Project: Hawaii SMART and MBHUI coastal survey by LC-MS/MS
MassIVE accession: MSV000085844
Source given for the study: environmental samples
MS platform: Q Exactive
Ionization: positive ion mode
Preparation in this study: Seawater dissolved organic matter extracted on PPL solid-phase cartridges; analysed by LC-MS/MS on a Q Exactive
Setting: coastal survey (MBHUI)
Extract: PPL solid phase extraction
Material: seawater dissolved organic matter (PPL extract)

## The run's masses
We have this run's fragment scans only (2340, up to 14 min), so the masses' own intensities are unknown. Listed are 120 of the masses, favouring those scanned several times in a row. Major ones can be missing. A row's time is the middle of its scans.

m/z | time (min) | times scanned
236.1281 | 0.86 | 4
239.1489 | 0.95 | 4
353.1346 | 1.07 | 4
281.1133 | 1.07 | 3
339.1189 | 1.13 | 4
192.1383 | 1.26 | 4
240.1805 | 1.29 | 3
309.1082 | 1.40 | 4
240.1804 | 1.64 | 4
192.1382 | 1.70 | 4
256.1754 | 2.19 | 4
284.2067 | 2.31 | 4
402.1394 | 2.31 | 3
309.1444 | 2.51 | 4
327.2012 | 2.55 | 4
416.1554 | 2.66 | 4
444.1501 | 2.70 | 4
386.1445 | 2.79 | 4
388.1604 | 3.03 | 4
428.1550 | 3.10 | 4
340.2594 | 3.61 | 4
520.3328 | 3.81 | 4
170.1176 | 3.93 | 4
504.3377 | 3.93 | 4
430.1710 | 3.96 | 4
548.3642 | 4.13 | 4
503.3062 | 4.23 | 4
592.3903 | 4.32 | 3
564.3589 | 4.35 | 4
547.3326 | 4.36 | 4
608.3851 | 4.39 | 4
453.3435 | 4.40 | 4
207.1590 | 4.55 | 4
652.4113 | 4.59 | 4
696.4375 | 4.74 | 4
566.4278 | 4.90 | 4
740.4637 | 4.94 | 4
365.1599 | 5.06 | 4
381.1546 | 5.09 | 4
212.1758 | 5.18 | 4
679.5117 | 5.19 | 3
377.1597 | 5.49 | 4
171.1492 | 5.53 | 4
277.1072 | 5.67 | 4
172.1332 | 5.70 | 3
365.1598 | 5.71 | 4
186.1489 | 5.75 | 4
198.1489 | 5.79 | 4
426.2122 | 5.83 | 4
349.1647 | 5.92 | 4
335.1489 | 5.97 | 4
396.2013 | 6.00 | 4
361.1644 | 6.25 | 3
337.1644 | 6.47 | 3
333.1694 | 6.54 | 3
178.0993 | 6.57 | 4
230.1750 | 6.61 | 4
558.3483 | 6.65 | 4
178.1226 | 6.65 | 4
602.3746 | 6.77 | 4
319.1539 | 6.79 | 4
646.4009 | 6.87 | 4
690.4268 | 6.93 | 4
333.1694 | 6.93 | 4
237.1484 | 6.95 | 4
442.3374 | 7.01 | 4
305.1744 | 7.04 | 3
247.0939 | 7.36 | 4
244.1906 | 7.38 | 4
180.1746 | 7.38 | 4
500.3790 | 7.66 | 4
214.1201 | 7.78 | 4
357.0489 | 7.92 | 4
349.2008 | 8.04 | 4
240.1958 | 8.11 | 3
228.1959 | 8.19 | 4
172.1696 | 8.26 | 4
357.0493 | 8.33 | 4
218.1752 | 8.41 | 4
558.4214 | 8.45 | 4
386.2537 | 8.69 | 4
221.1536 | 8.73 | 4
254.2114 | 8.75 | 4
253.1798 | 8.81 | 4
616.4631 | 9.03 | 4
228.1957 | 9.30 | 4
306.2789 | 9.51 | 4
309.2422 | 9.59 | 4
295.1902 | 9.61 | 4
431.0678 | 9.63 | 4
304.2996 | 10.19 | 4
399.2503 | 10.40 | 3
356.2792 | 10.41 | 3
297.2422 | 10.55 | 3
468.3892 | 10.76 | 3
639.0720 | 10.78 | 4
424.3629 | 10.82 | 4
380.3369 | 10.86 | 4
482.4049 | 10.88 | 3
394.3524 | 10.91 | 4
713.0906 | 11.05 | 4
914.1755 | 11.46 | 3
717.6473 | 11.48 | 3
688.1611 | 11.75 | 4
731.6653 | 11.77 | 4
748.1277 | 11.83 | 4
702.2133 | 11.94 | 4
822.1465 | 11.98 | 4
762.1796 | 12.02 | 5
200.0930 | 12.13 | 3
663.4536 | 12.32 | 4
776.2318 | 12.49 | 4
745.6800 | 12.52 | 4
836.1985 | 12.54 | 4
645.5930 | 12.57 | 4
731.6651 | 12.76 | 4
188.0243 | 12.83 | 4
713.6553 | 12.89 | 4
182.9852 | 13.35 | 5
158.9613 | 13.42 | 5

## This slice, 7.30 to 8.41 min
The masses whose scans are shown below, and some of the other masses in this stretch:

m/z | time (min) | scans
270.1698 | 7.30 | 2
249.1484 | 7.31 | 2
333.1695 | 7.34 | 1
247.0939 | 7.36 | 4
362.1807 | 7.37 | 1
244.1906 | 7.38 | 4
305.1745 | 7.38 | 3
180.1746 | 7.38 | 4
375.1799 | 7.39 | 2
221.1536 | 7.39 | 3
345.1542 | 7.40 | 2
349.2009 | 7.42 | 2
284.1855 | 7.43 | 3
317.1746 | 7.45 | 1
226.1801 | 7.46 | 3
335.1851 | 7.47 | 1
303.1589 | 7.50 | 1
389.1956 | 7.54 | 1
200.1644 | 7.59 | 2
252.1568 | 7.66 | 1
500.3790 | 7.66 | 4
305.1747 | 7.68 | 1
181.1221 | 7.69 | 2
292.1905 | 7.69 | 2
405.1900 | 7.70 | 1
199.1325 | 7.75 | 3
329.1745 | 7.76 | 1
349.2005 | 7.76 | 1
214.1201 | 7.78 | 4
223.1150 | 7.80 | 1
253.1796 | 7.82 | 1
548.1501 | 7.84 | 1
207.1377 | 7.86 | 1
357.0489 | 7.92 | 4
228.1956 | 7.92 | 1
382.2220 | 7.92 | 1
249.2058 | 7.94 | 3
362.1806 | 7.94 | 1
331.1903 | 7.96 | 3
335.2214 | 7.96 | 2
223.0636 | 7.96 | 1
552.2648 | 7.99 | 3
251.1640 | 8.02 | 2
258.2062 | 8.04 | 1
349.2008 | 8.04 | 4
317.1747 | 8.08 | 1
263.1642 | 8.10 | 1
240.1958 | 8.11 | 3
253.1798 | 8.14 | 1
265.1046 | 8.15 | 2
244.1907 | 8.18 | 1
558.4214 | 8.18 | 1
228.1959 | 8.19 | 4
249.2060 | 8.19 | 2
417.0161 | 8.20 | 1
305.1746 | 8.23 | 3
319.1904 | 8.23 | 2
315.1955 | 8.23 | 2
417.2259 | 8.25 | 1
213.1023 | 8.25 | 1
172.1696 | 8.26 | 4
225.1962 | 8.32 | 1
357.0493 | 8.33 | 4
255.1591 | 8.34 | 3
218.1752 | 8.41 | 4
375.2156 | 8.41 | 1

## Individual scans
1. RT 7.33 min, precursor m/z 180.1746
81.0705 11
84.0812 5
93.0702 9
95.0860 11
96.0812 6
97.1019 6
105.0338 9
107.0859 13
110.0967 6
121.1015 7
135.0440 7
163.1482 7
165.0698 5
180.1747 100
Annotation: Composition C12H22N+; not identified further. May be an in-source fragment. (p = 1.00).
Peak formulas, by exact mass: 81.0705: C6H9+; 84.0812: C5H10N+; 93.0702: C7H9+; 95.0860: C7H11+; 96.0812: C6H10N+; 97.1019: C7H13+; 107.0859: C8H11+; 110.0967: C7H12N+; 121.1015: C9H13+; 163.1482: C12H19+; 180.1747: precursor

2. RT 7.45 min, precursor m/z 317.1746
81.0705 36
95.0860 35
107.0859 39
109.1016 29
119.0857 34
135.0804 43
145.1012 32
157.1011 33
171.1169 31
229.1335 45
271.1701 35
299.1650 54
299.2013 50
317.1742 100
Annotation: Composition C19H25O4+; not identified further. (p = 0.99).
Peak formulas, by exact mass: 81.0705: C6H9+; 95.0860: C7H11+; 107.0859: C8H11+; 109.1016: C8H13+; 119.0857: C9H11+; 135.0804: C9H11O+; 145.1012: C11H13+; 157.1011: C12H13+; 171.1169: C13H15+; 271.1701: C18H23O2+; 299.1650: C19H23O3+; 317.1742: precursor

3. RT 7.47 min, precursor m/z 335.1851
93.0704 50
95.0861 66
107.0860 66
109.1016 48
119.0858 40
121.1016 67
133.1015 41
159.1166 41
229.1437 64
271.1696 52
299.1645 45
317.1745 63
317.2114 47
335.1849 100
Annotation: Precursor ion composition C19H27O5+; no structure assigned.
Peak formulas, by exact mass: 93.0704: C7H9+; 95.0861: C7H11+; 107.0860: C8H11+; 109.1016: C8H13+; 119.0858: C9H11+; 121.1016: C9H13+; 133.1015: C10H13+; 159.1166: C12H15+; 229.1437: C12H21O4+; 271.1696: C18H23O2+; 299.1645: C19H23O3+; 335.1849: precursor

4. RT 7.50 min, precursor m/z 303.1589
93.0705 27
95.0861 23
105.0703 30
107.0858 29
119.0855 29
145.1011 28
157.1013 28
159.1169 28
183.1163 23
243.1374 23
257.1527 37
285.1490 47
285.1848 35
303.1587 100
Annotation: Composition C18H23O4+; not identified further. (p = 0.99).
Peak formulas, by exact mass: 93.0705: C7H9+; 95.0861: C7H11+; 105.0703: C8H9+; 107.0858: C8H11+; 119.0855: C9H11+; 145.1011: C11H13+; 157.1013: C12H13+; 159.1169: C12H15+; 183.1163: C14H15+; 285.1490: C18H21O3+; 303.1587: precursor

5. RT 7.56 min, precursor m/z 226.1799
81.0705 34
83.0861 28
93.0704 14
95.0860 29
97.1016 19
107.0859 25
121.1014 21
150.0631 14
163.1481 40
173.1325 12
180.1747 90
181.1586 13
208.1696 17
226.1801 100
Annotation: Level 3: related to the [M+H-H2O]+ ion of Brassylic acid, O=C(O)CCCCCCCCCCCC(=O)O, with +HN -O (-0.9840 Da). Ion formula C13H24NO2+. Probably O replaced by NH (such as acid to amide); the site is not known. Treat the relationship as a lead only.
Peak formulas, by exact mass: 81.0705: C6H9+; 83.0861: C6H11+; 93.0704: C7H9+; 95.0860: C7H11+; 97.1016: C7H13+; 107.0859: C8H11+; 121.1014: C9H13+; 163.1481: C12H19+; 173.1325: C13H17+; 180.1747: C12H22N+; 181.1586: C12H21O+; 208.1696: C13H22NO+; 226.1801: precursor

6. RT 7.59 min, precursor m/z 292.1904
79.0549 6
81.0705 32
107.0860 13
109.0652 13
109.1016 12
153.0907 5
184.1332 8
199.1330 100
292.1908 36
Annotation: Composition C17H26NO3+; not identified further. (p = 0.97).
Peak formulas, by exact mass: 79.0549: C6H7+; 81.0705: C6H9+; 107.0860: C8H11+; 109.0652: C7H9O+; 109.1016: C8H13+; 153.0907: C9H13O2+; 184.1332: C10H18NO2+; 199.1330: C11H19O3+; 292.1908: precursor

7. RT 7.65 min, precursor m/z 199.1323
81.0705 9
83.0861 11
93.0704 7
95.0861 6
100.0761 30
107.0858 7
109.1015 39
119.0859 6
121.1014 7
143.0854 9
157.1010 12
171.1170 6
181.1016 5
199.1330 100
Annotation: Likely formula C11H18O3 ([M+H]+, ion C11H19O3+). (p = 0.88).
Peak formulas, by exact mass: 81.0705: C6H9+; 83.0861: C6H11+; 93.0704: C7H9+; 95.0861: C7H11+; 107.0858: C8H11+; 109.1015: C8H13+; 119.0859: C9H11+; 121.1014: C9H13+; 199.1330: precursor

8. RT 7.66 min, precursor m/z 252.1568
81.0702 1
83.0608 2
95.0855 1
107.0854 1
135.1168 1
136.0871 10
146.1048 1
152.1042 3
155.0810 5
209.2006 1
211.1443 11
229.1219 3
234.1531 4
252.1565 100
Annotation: Tentative composition C12H23NNaO3+. Another ion of the same compound would help confirm this.

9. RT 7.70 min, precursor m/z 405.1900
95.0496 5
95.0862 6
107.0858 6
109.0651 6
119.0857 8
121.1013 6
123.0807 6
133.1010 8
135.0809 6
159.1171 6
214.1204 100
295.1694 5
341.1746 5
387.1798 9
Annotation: Tentative composition C22H29O7+. (p = 0.72).
Peak formulas, by exact mass: 95.0496: C6H7O+; 95.0862: C7H11+; 107.0858: C8H11+; 109.0651: C7H9O+; 119.0857: C9H11+; 121.1013: C9H13+; 123.0807: C8H11O+; 133.1010: C10H13+; 135.0809: C9H11O+; 159.1171: C12H15+; 295.1694: C20H23O2+; 341.1746: C21H25O4+

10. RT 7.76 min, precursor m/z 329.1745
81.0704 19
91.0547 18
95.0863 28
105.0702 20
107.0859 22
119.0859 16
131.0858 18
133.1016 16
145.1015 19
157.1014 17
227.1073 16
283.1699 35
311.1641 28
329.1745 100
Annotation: Composition C20H25O4+; not identified further. (p = 1.00).
Peak formulas, by exact mass: 81.0704: C6H9+; 91.0547: C7H7+; 95.0863: C7H11+; 105.0702: C8H9+; 107.0859: C8H11+; 119.0859: C9H11+; 131.0858: C10H11+; 133.1016: C10H13+; 145.1015: C11H13+; 157.1014: C12H13+; 227.1073: C15H15O2+; 283.1699: C19H23O2+; 311.1641: C20H23O3+; 329.1745: precursor

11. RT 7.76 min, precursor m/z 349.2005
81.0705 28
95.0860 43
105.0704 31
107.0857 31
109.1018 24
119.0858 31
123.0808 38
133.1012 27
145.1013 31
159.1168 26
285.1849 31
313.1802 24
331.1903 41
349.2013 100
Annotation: Likely formula C20H28O5 ([M+H]+, ion C20H29O5+). (p = 0.81).
Peak formulas, by exact mass: 81.0705: C6H9+; 95.0860: C7H11+; 105.0704: C8H9+; 107.0857: C8H11+; 109.1018: C8H13+; 119.0858: C9H11+; 123.0808: C8H11O+; 133.1012: C10H13+; 145.1013: C11H13+; 159.1168: C12H15+; 285.1849: C19H25O2+; 313.1802: C20H25O3+; 331.1903: C20H27O4+; 349.2013: precursor

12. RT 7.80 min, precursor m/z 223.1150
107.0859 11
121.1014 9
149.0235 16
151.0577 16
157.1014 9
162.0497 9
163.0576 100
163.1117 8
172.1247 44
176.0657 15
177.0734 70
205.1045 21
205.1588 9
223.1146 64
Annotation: Composition C13H19OS+; not identified further. (p = 0.97).
Peak formulas, by exact mass: 107.0859: C8H11+; 121.1014: C9H13+; 151.0577: C9H11S+; 157.1014: C12H13+; 163.0576: C10H11S+; 163.1117: C11H15O+; 172.1247: C13H16+•; 176.0657: C11H12S+•; 177.0734: C11H13S+; 205.1045: C13H17S+; 223.1146: precursor

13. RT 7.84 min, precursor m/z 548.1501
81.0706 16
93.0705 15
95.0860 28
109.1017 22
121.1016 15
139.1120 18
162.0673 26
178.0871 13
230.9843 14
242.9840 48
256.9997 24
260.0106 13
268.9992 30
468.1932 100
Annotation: By mass alone: 139.1120 C9H15O+, 121.1016 C9H13+, 109.1017 C8H13+, 95.0860 C7H11+, 93.0705 C7H9+.

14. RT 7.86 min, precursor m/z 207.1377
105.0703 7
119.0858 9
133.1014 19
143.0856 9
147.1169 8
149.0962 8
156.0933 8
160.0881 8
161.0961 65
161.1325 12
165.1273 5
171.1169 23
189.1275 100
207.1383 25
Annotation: Composition C13H19O2+; not identified further. (p = 1.00).
Peak formulas, by exact mass: 105.0703: C8H9+; 119.0858: C9H11+; 133.1014: C10H13+; 143.0856: C11H11+; 147.1169: C11H15+; 149.0962: C10H13O+; 161.0961: C11H13O+; 161.1325: C12H17+; 165.1273: C11H17O+; 171.1169: C13H15+; 189.1275: C13H17O+; 207.1383: precursor

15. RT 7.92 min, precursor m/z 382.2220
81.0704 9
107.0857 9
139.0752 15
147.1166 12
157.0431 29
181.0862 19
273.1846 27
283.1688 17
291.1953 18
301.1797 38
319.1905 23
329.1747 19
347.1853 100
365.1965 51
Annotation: Likely formula C20H28O6 ([M+NH4]+, ion C20H32NO6+). (p = 0.95).
Peak formulas, by exact mass: 81.0704: C6H9+; 107.0857: C8H11+; 139.0752: C8H11O2+; 147.1166: C11H15+; 181.0862: C10H13O3+; 291.1953: C18H27O3+; 301.1797: C19H25O3+; 319.1905: C19H27O4+; 329.1747: C20H25O4+; 347.1853: C20H27O5+; 365.1965: C20H29O6+

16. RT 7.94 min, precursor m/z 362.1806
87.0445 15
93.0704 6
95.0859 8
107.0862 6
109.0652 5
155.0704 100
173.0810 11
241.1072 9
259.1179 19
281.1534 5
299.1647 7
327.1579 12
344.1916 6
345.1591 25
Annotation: [M+NH4]+ of C16H24O8; best candidate, uncertain: CC1CC(=O)OC(C)CC(=O)OC(C)CC(=O)OC(C)CC(=O)O1. (p = 0.51).
Peak formulas, by exact mass: 87.0445: C4H7O2+; 93.0704: C7H9+; 95.0859: C7H11+; 107.0862: C8H11+; 109.0652: C7H9O+; 155.0704: C8H11O3+; 173.0810: C8H13O4+; 241.1072: C12H17O5+; 259.1179: C12H19O6+
Chance of each structure for C16H24O8 [M+NH4]+: CC1CC(=O)OC(C)CC(=O)OC(C)CC(=O)OC(C)CC(=O)O1 (51%); something else (49%)

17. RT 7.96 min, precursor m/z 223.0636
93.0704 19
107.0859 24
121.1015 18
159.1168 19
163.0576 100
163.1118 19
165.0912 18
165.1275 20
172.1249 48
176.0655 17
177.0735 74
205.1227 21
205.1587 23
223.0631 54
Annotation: By mass alone: 107.0859 C8H11+, 93.0704 C7H9+.

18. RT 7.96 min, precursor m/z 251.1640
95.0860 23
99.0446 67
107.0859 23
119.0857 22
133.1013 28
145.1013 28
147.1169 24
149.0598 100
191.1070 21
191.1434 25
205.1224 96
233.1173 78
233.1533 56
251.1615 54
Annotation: Losses from the precursor: H2O to 233.1533, C2H6O to 205.1224, C2H4O2 to 191.1434. By mass alone: 147.1169 C11H15+, 145.1013 C11H13+, 133.1013 C10H13+, 119.0857 C9H11+, 107.0859 C8H11+, 99.0446 C5H7O2+, 95.0860 C7H11+.

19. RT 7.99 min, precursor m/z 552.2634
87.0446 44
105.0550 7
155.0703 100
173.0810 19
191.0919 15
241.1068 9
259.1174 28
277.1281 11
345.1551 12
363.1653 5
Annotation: [M+NH4]+ of C24H38O13, probably CC(O)CC(=O)OC(C)CC(=O)OC(C)CC(=O)OC(C)CC(=O)OC(C)CC(=O)OC(C)CC(=O)O. (p = 0.75). Class: Carboxylic acids and derivatives.
Peak formulas, by exact mass: 87.0446: C4H7O2+; 105.0550: C4H9O3+; 155.0703: C8H11O3+; 173.0810: C8H13O4+; 191.0919: C8H15O5+; 241.1068: C12H17O5+; 259.1174: C12H19O6+; 277.1281: C12H21O7+; 345.1551: C16H25O8+; 363.1653: C16H27O9+
Chance of each structure for C24H38O13 [M+NH4]+: CC(O)CC(=O)OC(C)CC(=O)OC(C)CC(=O)OC(C)CC(=O)OC(C)CC(=O)OC(C)CC(=O)O (75%); something else (25%)

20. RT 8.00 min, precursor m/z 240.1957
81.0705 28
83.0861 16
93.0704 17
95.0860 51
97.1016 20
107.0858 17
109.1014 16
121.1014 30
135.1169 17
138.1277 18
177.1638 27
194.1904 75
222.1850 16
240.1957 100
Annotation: Composition C14H26NO2+; not identified further. (p = 1.00).
Peak formulas, by exact mass: 81.0705: C6H9+; 83.0861: C6H11+; 93.0704: C7H9+; 95.0860: C7H11+; 97.1016: C7H13+; 107.0858: C8H11+; 109.1014: C8H13+; 121.1014: C9H13+; 135.1169: C10H15+; 138.1277: C9H16N+; 177.1638: C13H21+; 194.1904: C13H24N+; 222.1850: C14H24NO+; 240.1957: precursor

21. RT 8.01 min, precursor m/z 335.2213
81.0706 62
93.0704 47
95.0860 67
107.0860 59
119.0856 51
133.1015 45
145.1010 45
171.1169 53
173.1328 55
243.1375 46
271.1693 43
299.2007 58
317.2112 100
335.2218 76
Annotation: Composition C20H31O4+; not identified further. (p = 1.00).
Peak formulas, by exact mass: 81.0706: C6H9+; 93.0704: C7H9+; 95.0860: C7H11+; 107.0860: C8H11+; 119.0856: C9H11+; 133.1015: C10H13+; 145.1010: C11H13+; 171.1169: C13H15+; 173.1328: C13H17+; 271.1693: C18H23O2+; 299.2007: C20H27O2+; 317.2112: C20H29O3+; 335.2218: precursor

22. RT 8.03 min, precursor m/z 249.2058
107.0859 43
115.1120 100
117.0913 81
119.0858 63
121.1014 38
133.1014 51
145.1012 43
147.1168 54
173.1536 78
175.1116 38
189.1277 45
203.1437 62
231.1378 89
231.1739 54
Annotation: Likely formula C13H28O4 ([M+H]+, ion C13H29O4+).

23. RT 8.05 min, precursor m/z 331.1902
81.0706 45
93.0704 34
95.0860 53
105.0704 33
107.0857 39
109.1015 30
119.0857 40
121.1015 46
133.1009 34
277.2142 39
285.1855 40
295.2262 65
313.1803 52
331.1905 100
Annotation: Composition C20H27O4+; not identified further. (p = 1.00).
Peak formulas, by exact mass: 81.0706: C6H9+; 93.0704: C7H9+; 95.0860: C7H11+; 105.0704: C8H9+; 107.0857: C8H11+; 109.1015: C8H13+; 119.0857: C9H11+; 121.1015: C9H13+; 133.1009: C10H13+; 285.1855: C19H25O2+; 313.1803: C20H25O3+; 331.1905: precursor

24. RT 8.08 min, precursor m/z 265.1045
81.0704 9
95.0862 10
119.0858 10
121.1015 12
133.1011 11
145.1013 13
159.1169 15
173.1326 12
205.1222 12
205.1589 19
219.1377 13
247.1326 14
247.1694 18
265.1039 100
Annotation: Tentative composition C12H18NaO5+. (p = 0.55).
Peak formulas, by exact mass: 81.0704: C6H9+; 95.0862: C7H11+; 119.0858: C9H11+; 121.1015: C9H13+; 133.1011: C10H13+; 145.1013: C11H13+; 265.1039: precursor

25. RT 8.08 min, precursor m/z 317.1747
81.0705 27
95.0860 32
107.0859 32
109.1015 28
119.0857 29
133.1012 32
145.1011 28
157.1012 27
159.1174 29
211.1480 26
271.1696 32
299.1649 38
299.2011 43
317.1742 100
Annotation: Composition C19H25O4+; not identified further. (p = 1.00).
Peak formulas, by exact mass: 81.0705: C6H9+; 95.0860: C7H11+; 107.0859: C8H11+; 109.1015: C8H13+; 119.0857: C9H11+; 133.1012: C10H13+; 145.1011: C11H13+; 157.1012: C12H13+; 159.1174: C12H15+; 211.1480: C16H19+; 271.1696: C18H23O2+; 299.1649: C19H23O3+; 317.1742: precursor

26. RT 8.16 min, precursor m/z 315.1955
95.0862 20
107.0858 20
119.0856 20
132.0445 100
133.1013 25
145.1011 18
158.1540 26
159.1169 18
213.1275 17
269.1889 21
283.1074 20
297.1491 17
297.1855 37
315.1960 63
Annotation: Composition C20H27O3+; not identified further. (p = 1.00).
Peak formulas, by exact mass: 95.0862: C7H11+; 107.0858: C8H11+; 119.0856: C9H11+; 133.1013: C10H13+; 145.1011: C11H13+; 159.1169: C12H15+; 213.1275: C15H17O+; 297.1855: C20H25O2+; 315.1960: precursor

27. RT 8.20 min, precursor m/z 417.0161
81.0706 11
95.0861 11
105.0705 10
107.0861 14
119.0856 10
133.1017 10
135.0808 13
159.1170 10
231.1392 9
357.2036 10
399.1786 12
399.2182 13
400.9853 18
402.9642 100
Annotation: By mass alone: 159.1170 C12H15+, 135.0808 C9H11O+, 133.1017 C10H13+, 119.0856 C9H11+, 107.0861 C8H11+, 105.0705 C8H9+, 95.0861 C7H11+.

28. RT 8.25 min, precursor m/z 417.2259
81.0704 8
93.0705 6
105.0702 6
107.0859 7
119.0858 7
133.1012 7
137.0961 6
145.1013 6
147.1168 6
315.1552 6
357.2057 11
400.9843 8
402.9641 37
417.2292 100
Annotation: Tentative composition C24H33O6+. This scan alone may not settle the call. (p = 0.75).
Peak formulas, by exact mass: 81.0704: C6H9+; 93.0705: C7H9+; 105.0702: C8H9+; 107.0859: C8H11+; 119.0858: C9H11+; 133.1012: C10H13+; 137.0961: C9H13O+; 145.1013: C11H13+; 147.1168: C11H15+; 417.2292: precursor

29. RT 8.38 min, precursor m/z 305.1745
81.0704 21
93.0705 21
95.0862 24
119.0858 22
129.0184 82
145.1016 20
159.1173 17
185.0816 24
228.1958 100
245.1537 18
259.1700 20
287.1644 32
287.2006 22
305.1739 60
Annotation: Composition C18H25O4+; not identified further. (p = 1.00).
Peak formulas, by exact mass: 81.0704: C6H9+; 93.0705: C7H9+; 95.0862: C7H11+; 119.0858: C9H11+; 129.0184: C5H5O4+; 145.1016: C11H13+; 159.1173: C12H15+; 185.0816: C9H13O4+; 245.1537: C16H21O2+; 259.1700: C17H23O2+; 287.1644: C18H23O3+; 305.1739: precursor

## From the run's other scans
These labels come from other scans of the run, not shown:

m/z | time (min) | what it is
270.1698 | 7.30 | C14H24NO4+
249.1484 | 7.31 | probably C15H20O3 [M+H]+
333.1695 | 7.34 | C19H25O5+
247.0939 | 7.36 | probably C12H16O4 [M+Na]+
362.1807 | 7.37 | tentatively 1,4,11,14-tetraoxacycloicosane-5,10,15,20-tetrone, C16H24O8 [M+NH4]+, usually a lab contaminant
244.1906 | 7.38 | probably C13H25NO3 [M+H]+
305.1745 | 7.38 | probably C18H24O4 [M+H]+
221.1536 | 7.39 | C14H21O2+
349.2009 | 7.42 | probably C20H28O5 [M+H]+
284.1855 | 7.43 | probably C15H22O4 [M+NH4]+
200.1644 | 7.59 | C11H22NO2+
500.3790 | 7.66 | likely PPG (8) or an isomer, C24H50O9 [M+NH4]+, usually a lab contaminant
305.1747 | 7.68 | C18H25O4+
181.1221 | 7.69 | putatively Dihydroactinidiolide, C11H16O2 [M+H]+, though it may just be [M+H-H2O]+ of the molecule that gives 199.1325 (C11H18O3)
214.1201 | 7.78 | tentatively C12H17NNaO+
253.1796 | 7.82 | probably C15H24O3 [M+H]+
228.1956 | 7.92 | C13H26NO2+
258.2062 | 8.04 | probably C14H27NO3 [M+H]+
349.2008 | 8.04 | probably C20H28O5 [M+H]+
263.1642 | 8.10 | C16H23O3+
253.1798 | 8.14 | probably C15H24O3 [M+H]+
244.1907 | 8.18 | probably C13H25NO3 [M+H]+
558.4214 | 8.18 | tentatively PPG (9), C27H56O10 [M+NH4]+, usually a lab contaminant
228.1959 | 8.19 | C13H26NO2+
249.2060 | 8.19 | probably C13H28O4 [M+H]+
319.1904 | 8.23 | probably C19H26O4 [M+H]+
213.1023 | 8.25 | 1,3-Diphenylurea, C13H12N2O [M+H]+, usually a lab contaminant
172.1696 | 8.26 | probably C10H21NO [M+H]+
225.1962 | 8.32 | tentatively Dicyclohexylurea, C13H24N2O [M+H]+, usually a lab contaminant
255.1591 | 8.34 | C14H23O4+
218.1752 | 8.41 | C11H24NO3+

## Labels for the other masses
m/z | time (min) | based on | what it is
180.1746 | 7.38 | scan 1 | C12H22N+
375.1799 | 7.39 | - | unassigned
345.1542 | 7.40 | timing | probably [M+H]+ of the molecule that gives 362.1807 (C16H24O8), usually a lab contaminant
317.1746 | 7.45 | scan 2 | C19H25O4+
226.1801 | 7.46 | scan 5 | C13H24NO2+
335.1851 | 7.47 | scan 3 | C19H27O5+
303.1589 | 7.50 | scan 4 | C18H23O4+
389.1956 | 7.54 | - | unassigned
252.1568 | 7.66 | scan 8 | tentatively C12H23NNaO3+
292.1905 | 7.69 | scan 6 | C17H26NO3+
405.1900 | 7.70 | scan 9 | tentatively C22H29O7+
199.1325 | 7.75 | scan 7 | probably C11H18O3 [M+H]+
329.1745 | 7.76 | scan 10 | C20H25O4+
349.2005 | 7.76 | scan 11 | probably C20H28O5 [M+H]+
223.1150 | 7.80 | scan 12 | C13H19OS+
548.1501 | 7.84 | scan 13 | unassigned
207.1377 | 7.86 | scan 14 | C13H19O2+
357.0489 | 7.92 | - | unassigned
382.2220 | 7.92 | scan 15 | probably C20H28O6 [M+NH4]+
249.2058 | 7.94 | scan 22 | probably C13H28O4 [M+H]+
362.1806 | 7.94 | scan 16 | tentatively CC1CC(=O)OC(C)CC(=O)OC(C)CC(=O)OC(C)CC(=O)O1, C16H24O8 [M+NH4]+
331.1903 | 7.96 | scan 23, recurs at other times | C20H27O4+ (perhaps background, or a peak's tail)
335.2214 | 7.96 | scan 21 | C20H31O4+
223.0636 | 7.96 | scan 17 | unassigned
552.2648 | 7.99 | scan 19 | likely CC(O)CC(=O)OC(C)CC(=O)OC(C)CC(=O)OC(C)CC(=O)OC(C)CC(=O)OC(C)CC(=O)O, C24H38O13 [M+NH4]+, usually a lab contaminant
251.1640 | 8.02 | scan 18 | unassigned
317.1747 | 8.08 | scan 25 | C19H25O4+
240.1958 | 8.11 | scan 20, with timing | probably [M+H-H2O]+ of the molecule that gives 258.2062 (C14H27NO3)
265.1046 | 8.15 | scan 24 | tentatively C12H18NaO5+
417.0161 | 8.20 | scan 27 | unassigned
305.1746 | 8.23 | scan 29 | C18H25O4+
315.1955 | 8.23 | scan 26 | C20H27O3+
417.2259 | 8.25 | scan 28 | tentatively C24H33O6+
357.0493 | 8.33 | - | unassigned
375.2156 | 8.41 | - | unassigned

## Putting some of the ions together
- At 7.37 min, 2 masses probably come from one molecule, tentatively 1,4,11,14-tetraoxacycloicosane-5,10,15,20-tetrone (C16H24O8), usually a lab contaminant: 362.1807 [M+NH4]+ and 345.1542 [M+H]+.
- At 8.04 min, 2 masses probably come from one molecule, C14H27NO3: 258.2062 [M+H]+ and 240.1958 [M+H-H2O]+.